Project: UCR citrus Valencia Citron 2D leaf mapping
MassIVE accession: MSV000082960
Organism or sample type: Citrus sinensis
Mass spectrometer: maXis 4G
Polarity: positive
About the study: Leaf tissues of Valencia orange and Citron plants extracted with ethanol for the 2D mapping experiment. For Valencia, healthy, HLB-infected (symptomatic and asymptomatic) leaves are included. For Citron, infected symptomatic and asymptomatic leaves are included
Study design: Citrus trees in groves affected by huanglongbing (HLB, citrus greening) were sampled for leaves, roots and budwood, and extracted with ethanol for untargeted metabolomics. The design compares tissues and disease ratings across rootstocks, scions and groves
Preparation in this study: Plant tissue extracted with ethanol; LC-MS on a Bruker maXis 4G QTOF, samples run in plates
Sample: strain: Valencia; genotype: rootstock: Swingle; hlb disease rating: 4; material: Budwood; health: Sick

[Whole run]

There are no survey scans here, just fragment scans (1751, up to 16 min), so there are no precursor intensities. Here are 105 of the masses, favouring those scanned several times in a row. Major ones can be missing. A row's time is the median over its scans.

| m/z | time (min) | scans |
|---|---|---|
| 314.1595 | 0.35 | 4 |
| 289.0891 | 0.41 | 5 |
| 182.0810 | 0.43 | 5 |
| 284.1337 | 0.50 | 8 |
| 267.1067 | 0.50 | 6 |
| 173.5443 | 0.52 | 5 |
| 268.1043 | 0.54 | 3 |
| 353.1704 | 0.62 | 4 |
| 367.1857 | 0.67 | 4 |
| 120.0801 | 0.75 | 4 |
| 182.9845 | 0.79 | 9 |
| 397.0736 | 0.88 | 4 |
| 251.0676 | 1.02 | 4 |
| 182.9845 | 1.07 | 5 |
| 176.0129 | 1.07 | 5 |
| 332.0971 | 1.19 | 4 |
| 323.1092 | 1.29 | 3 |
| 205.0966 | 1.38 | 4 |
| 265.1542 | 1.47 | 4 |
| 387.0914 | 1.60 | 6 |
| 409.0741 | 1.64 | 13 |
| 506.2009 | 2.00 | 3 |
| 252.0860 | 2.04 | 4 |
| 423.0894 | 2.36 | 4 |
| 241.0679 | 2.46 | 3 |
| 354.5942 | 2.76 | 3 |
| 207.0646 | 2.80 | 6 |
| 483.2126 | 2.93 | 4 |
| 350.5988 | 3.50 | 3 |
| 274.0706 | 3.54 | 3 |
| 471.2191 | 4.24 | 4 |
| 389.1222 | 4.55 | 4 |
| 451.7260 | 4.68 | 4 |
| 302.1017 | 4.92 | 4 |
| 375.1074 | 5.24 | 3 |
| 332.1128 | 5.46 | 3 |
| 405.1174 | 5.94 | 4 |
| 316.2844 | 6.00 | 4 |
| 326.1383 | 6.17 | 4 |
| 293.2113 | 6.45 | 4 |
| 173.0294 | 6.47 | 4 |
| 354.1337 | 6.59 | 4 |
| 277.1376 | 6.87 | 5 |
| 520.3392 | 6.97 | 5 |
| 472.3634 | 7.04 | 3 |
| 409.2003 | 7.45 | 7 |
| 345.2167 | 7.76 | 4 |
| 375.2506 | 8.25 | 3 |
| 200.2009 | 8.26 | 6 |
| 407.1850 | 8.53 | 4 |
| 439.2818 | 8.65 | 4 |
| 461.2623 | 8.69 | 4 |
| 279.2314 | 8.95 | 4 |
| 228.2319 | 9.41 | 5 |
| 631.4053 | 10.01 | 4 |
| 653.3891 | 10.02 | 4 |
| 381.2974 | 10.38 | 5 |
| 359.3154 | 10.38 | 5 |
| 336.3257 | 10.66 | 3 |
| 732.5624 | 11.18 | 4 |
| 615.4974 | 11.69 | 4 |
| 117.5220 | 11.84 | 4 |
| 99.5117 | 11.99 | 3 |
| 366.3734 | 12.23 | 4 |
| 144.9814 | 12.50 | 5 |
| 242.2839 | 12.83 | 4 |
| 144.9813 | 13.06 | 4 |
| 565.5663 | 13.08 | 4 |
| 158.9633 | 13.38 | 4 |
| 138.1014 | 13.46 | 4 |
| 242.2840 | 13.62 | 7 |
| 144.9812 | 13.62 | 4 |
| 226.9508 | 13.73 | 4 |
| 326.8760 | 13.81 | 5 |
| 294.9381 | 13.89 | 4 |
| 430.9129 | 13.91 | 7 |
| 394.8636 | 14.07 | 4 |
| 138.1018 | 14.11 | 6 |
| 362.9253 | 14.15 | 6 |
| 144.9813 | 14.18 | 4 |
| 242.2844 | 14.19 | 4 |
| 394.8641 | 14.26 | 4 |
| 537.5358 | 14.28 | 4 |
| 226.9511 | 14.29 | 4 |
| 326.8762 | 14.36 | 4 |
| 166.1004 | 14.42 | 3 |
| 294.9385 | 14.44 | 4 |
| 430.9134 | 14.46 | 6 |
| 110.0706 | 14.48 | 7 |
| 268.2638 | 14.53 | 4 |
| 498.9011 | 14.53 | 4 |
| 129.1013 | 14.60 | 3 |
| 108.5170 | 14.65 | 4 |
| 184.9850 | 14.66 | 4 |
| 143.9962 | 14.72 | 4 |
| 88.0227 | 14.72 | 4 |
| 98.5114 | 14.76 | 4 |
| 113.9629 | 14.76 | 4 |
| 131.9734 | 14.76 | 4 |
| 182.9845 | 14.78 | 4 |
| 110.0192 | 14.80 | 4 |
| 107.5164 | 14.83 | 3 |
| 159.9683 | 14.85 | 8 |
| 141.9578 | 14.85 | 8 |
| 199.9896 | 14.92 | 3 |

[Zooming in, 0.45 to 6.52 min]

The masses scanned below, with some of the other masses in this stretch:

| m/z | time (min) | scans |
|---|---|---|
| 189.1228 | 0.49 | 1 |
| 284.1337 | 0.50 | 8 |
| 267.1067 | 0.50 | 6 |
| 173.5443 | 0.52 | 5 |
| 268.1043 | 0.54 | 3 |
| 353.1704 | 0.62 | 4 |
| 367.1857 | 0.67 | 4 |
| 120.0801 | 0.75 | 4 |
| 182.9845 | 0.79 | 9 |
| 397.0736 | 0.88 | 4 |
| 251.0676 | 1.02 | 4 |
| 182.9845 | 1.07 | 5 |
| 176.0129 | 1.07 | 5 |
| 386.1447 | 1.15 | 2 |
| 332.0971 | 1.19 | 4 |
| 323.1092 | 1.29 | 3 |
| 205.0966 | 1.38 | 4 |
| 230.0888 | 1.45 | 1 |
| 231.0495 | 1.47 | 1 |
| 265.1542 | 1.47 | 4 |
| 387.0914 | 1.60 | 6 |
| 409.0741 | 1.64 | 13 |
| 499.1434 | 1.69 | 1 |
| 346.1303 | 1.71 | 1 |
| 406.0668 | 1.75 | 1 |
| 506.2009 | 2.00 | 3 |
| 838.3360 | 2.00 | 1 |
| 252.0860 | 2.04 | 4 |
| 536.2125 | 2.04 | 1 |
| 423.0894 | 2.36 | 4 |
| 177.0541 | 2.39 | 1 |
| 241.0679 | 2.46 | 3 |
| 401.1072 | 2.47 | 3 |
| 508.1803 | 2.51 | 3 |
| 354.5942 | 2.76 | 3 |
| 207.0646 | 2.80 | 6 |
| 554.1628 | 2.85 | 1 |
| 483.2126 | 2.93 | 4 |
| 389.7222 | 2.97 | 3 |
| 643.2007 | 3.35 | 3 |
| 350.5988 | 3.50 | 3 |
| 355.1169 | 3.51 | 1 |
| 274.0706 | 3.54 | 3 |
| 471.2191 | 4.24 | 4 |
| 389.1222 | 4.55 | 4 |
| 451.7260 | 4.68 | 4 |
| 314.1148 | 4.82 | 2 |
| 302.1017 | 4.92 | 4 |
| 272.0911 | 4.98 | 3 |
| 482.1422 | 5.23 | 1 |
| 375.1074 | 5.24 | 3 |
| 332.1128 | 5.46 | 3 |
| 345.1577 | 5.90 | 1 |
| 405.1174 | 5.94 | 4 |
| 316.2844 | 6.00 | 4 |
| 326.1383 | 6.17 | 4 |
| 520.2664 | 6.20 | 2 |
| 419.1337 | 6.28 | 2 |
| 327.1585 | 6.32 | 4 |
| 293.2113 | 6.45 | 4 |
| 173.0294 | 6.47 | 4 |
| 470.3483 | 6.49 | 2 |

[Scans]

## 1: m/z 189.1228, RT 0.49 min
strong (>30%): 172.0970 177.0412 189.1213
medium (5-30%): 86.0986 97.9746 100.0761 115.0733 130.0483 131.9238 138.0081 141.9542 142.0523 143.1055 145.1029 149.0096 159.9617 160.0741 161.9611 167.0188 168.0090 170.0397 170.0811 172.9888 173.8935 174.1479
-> Ion C8H17N2O3+, likely [M+H]+ of C8H16N2O3; structure open. Much of the strong signal is not assigned to this ion.

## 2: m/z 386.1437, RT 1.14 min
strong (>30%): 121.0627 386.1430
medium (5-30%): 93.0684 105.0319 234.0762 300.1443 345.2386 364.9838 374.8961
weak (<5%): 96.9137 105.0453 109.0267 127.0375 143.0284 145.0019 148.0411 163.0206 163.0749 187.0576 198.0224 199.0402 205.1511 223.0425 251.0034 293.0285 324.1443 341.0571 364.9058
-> Ion formula C17H24NO9+; adduct and structure open. A better scan would help confirm this.

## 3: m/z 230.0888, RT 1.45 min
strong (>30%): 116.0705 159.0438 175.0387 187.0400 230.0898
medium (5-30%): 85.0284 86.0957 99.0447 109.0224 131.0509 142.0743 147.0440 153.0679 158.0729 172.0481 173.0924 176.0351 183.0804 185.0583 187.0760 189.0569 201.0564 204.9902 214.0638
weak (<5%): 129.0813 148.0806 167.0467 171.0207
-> Tentative composition C14H13O3+. The selected precursor is its M+1 isotope peak. (p = 0.83)

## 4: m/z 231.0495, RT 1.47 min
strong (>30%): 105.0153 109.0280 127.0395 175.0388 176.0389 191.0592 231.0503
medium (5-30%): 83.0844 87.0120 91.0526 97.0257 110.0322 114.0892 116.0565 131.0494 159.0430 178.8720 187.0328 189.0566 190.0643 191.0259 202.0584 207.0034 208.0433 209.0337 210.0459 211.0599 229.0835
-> Tentative composition C9H11O7+. A better scan would help confirm this.

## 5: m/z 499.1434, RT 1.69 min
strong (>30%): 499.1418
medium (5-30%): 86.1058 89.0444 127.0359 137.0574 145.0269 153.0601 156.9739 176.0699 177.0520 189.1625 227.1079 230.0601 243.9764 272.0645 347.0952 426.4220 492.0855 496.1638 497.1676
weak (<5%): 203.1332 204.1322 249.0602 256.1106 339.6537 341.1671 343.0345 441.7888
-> Tentative composition C22H27O13+. This ion alone may not settle the call.

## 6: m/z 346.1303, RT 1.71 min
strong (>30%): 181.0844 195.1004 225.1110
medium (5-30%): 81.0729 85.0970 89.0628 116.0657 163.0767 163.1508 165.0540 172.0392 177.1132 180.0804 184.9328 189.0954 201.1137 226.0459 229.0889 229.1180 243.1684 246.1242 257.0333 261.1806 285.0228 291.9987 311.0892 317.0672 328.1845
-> Tentative composition C18H20NO6+. A better scan would help confirm this. (p = 0.57).
Peaks: 163.0767 C10H11O2+ loss of C8H9NO4 | 165.0540 C9H9O3+ loss of C9H11NO3 | 172.0392 C10H6NO2+ loss of C8H14O4 | 180.0804 C13H10N+ loss of C5H10O6 | 181.0844 C10H13O3+ loss of C8H7NO3 | 195.1004 C11H15O3+ loss of C7H5NO3 | 225.1110 C12H17O4+ loss of C6H3NO2 | 311.0892 C18H15O5+ loss of H2O + NH3

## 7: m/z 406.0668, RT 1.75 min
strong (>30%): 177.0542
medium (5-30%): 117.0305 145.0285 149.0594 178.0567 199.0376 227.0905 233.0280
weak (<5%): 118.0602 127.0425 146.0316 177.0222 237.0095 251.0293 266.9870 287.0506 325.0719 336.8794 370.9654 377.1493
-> Tentative formulas, best first: C15H15F3N3O5S+ 0.11.

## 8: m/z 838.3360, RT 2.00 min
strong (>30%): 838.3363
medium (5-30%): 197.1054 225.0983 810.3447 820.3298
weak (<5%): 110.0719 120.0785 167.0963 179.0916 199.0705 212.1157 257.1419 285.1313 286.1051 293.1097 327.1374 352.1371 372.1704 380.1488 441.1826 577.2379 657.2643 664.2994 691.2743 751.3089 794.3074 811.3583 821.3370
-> Mass differences fit H2O to 820.3298, CO to 810.3447.

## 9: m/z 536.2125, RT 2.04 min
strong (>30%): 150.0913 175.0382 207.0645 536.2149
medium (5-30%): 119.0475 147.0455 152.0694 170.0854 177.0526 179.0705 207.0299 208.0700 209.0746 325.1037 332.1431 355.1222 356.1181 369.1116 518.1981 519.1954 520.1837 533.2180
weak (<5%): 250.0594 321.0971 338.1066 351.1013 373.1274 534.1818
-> Ion C26H34NO11+, likely [M+H]+ of C26H33NO11; structure open. (p = 0.89). Likely class: Cinnamic acids and derivatives.
Possible structures for C26H33NO11 [M+H]+ (probability): CNCC(O)c1ccc(OC2OC(COC(=O)C=Cc3cc(OC)c(O)c(OC)c3)C(O)C(O)C2O)cc1 (in silico) 0.14 | not listed 0.86
Peaks: 150.0913 C9H12NO+ | 152.0694 C8H10NO2+ | 175.0382 C10H7O3+ | 179.0705 C10H11O3+ | 207.0299 C10H7O5+ | 207.0645 C11H11O4+ | 321.0971 C16H17O7+ | 325.1037 C19H17O5+ | 338.1066 C12H20NO10+ loss of C14H14O | 355.1222 C13H23O11+ loss of C13H11N | 356.1181 C12H22NO11+ loss of C14H12 | 373.1274 C20H21O7+ loss of C6H13NO4 | 518.1981 C26H32NO10+ loss of H2O | 520.1837 C25H30NO11+ loss of CH4 | 536.2149 C26H34NO11+ (precursor)

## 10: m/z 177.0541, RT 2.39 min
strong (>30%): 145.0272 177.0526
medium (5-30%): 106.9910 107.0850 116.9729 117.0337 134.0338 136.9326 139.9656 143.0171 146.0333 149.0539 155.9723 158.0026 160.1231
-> Mass differences fit CH4O to 145.0272, C2H4O2 to 117.0337.

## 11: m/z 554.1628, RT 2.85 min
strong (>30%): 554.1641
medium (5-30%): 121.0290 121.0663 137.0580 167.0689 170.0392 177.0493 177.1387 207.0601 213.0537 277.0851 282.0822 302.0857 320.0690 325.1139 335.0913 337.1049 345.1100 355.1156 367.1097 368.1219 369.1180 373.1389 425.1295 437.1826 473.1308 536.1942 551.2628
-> Tentative composition C26H29NNaO11+. This ion alone may not settle the call. (p = 0.80).
Peaks: 121.0290 C7H5O2+ | 137.0580 C6H10NaO2+ | 282.0822 C9H16NO9+ | 325.1139 C12H21O10+ | 373.1389 C22H22NaO4+ loss of C4H7NO7 | 554.1641 C26H29NNaO11+ (precursor)

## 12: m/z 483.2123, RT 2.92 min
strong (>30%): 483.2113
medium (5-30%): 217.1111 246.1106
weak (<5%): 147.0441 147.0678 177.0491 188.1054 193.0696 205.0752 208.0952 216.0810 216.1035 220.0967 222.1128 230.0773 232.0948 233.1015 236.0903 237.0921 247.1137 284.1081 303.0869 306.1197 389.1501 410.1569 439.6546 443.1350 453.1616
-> Tentative formulas, best first: C26H31N2O7+ 0.14.

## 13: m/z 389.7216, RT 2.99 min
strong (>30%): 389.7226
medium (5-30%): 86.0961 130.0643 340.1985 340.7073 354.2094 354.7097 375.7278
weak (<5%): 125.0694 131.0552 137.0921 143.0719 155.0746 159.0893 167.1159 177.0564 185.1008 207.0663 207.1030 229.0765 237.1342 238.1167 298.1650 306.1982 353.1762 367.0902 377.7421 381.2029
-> Fragments with one fitting formula: 86.0961 C5H12N+.

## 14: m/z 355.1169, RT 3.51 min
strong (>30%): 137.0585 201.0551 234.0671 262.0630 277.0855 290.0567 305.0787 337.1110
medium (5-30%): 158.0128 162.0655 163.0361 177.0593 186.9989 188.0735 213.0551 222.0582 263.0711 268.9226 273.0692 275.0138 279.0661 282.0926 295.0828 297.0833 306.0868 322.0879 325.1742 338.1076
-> Ion C20H19O6+, likely [M+H]+ of C20H18O6; structure open.

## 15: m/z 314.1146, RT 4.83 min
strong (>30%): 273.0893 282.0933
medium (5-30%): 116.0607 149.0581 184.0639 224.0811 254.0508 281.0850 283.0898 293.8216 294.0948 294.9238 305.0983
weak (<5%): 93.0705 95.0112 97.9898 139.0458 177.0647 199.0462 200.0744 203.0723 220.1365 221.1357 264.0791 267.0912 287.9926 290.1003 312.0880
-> Tentative formulas, best first: C21H16NO2+ 0.10.

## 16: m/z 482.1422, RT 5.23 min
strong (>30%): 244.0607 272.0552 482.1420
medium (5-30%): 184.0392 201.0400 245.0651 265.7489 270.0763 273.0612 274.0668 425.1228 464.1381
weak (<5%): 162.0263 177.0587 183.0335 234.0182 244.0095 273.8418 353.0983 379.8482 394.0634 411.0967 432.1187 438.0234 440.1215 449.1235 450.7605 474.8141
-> Ion C25H24NO9+, likely [M+H]+ of C25H23NO9; structure open. (p = 0.88).
Peaks: 184.0392 C11H6NO2+ | 201.0400 C8H9O6+ | 244.0095 C8H6NO8+ | 244.0607 C13H10NO4+ | 270.0763 C15H12NO4+ | 272.0552 C14H10NO5+ | 425.1228 C23H21O8+ loss of C2H3NO | 482.1420 C25H24NO9+ (precursor)

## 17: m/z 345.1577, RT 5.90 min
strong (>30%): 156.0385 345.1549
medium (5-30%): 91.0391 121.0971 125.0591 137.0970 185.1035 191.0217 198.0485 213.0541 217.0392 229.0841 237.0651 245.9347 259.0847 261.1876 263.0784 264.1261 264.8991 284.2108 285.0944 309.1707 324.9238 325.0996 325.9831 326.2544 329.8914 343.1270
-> Fragments with one fitting formula: 137.0970 C9H13O+, 91.0391 C3H7O3+.

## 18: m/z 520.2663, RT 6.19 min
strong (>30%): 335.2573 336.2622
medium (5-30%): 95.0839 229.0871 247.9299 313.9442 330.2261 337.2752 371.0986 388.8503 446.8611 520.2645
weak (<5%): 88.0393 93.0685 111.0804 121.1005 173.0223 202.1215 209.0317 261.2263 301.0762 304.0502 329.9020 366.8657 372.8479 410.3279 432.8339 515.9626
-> Ion formula C24H43NO9P+; adduct and structure open. (p = 0.95). Likely class: Glycerophospholipids.
Peaks: 88.0393 C3H6NO2+ | 93.0685 C7H9+ | 95.0839 C7H11+ | 111.0804 C7H11O+ | 121.1005 C9H13+ | 202.1215 C13H16NO+ | 229.0871 C14H13O3+ | 330.2261 C17H32NO5+ loss of C7H11O4P | 335.2573 C21H35O3+ loss of C3H8NO6P | 337.2752 C21H37O3+ loss of C3H6NO6P | 520.2645 C24H43NO9P+ (precursor)

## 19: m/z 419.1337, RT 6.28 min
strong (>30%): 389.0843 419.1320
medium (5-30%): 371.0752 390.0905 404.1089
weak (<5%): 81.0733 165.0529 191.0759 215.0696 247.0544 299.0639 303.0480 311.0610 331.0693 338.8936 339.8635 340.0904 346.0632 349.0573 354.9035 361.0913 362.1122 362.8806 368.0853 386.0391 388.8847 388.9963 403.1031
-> Ion C21H23O9+, likely [M+H]+ of C21H22O9; structure open. (p = 0.90). Likely class: Flavonoids.
Possible structures for C21H22O9 [M+H]+ (probability): Natsudaidain, COc1ccc(-c2oc3c(OC)c(OC)c(OC)c(OC)c3c(=O)c2O)cc1OC 0.10 | 8-Hydroxy-3,5,7,3',4',5'-hexamethoxyflavone, COc1cc(-c2oc3c(O)c(OC)cc(OC)c3c(=O)c2OC)cc(OC)c1OC 0.05 | not listed 0.85
Peaks: 165.0529 C9H9O3+ | 215.0696 C13H11O3+ | 303.0480 C15H11O7+ loss of C6H12O2 | 349.0573 C16H13O9+ loss of C5H10 | 361.0913 C18H17O8+ loss of C3H6O | 371.0752 C19H15O8+ | 389.0843 C19H17O9+ loss of C2H6 | 403.1031 C20H19O9+ loss of CH4 | 419.1320 C21H23O9+ (precursor)

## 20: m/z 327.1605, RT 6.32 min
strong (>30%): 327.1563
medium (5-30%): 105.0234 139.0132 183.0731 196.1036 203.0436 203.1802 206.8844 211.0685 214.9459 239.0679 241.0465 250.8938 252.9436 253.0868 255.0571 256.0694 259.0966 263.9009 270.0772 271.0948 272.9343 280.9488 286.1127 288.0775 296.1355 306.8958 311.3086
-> Ion formula C20H23O4+; adduct and structure open. A better scan would help confirm this.

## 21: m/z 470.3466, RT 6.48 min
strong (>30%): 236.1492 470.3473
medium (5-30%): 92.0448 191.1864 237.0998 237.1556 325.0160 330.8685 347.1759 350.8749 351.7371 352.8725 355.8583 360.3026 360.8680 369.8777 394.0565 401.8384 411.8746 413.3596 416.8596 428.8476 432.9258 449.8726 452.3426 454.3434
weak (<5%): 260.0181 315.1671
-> Tentative composition C26H48NO6+. (p = 0.68).
Peaks: 236.1492 C10H22NO5+ | 470.3473 C26H48NO6+ (precursor)

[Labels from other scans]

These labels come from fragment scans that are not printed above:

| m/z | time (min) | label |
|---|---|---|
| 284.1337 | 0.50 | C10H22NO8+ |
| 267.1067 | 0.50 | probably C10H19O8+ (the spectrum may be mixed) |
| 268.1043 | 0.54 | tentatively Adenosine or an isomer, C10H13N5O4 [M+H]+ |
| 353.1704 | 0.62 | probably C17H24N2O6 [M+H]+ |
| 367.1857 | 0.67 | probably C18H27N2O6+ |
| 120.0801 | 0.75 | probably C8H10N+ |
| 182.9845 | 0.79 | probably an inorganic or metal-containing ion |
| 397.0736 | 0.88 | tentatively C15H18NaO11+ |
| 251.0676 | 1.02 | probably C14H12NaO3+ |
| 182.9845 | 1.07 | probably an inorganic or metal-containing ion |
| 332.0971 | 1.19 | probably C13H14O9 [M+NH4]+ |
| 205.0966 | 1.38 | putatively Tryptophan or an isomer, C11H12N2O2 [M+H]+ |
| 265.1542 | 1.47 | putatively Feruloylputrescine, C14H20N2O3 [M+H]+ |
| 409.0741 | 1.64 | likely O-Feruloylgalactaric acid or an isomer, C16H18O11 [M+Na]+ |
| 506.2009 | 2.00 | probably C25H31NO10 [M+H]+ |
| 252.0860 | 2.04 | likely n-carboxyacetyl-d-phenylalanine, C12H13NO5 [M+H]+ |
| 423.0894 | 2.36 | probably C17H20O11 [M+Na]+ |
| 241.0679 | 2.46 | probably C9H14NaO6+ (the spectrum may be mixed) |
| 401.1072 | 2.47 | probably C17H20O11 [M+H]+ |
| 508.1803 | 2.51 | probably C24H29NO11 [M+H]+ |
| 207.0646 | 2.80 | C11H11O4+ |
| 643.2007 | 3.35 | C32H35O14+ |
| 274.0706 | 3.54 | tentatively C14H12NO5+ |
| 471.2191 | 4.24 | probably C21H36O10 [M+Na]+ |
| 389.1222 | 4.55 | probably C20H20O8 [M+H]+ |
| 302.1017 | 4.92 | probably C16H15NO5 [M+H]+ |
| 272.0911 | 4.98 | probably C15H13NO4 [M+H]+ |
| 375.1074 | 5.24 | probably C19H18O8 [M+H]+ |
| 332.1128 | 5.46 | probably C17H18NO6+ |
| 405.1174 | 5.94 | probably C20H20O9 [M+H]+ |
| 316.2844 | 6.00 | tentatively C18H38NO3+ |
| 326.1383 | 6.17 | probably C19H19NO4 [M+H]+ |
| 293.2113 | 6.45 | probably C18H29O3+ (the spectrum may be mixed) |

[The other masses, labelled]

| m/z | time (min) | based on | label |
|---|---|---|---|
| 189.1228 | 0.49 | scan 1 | probably C8H16N2O3 [M+H]+ (the spectrum may be mixed) |
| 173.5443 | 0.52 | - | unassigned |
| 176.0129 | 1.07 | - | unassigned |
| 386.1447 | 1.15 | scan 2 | probably C17H24NO9+ |
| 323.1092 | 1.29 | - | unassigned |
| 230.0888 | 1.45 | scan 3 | perhaps an isotope peak of C14H13O3+ |
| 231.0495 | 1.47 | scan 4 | tentatively C9H11O7+ |
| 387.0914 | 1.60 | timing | probably [M+H]+ of the molecule that gives 409.0741 (likely O-Feruloylgalactaric acid or an isomer) |
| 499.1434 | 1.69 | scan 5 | tentatively C22H27O13+ |
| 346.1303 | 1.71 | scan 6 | tentatively C18H20NO6+ |
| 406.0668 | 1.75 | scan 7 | unassigned |
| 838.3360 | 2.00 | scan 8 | unassigned |
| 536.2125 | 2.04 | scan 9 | probably C26H33NO11 [M+H]+ |
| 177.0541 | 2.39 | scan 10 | unassigned |
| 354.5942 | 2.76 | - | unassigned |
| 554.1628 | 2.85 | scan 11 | tentatively C26H29NNaO11+ |
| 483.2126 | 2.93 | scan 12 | unassigned |
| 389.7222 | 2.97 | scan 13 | unassigned |
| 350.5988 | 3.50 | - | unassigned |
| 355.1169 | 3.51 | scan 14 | probably C20H18O6 [M+H]+ |
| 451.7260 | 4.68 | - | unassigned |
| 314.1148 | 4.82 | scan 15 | unassigned |
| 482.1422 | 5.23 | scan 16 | probably C25H23NO9 [M+H]+ |
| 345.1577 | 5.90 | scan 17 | unassigned |
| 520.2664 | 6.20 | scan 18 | C24H43NO9P+ |
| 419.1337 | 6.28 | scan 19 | probably C21H22O9 [M+H]+ |
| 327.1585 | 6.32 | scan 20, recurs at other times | probably C20H23O4+ (perhaps background, or a peak's tail) |
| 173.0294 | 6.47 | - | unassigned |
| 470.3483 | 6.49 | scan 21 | tentatively C26H48NO6+ |

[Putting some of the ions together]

- At 1.64 min, 2 masses probably come from one molecule, likely O-Feruloylgalactaric acid or an isomer (C16H18O11): 409.0741 [M+Na]+ and 387.0914 [M+H]+.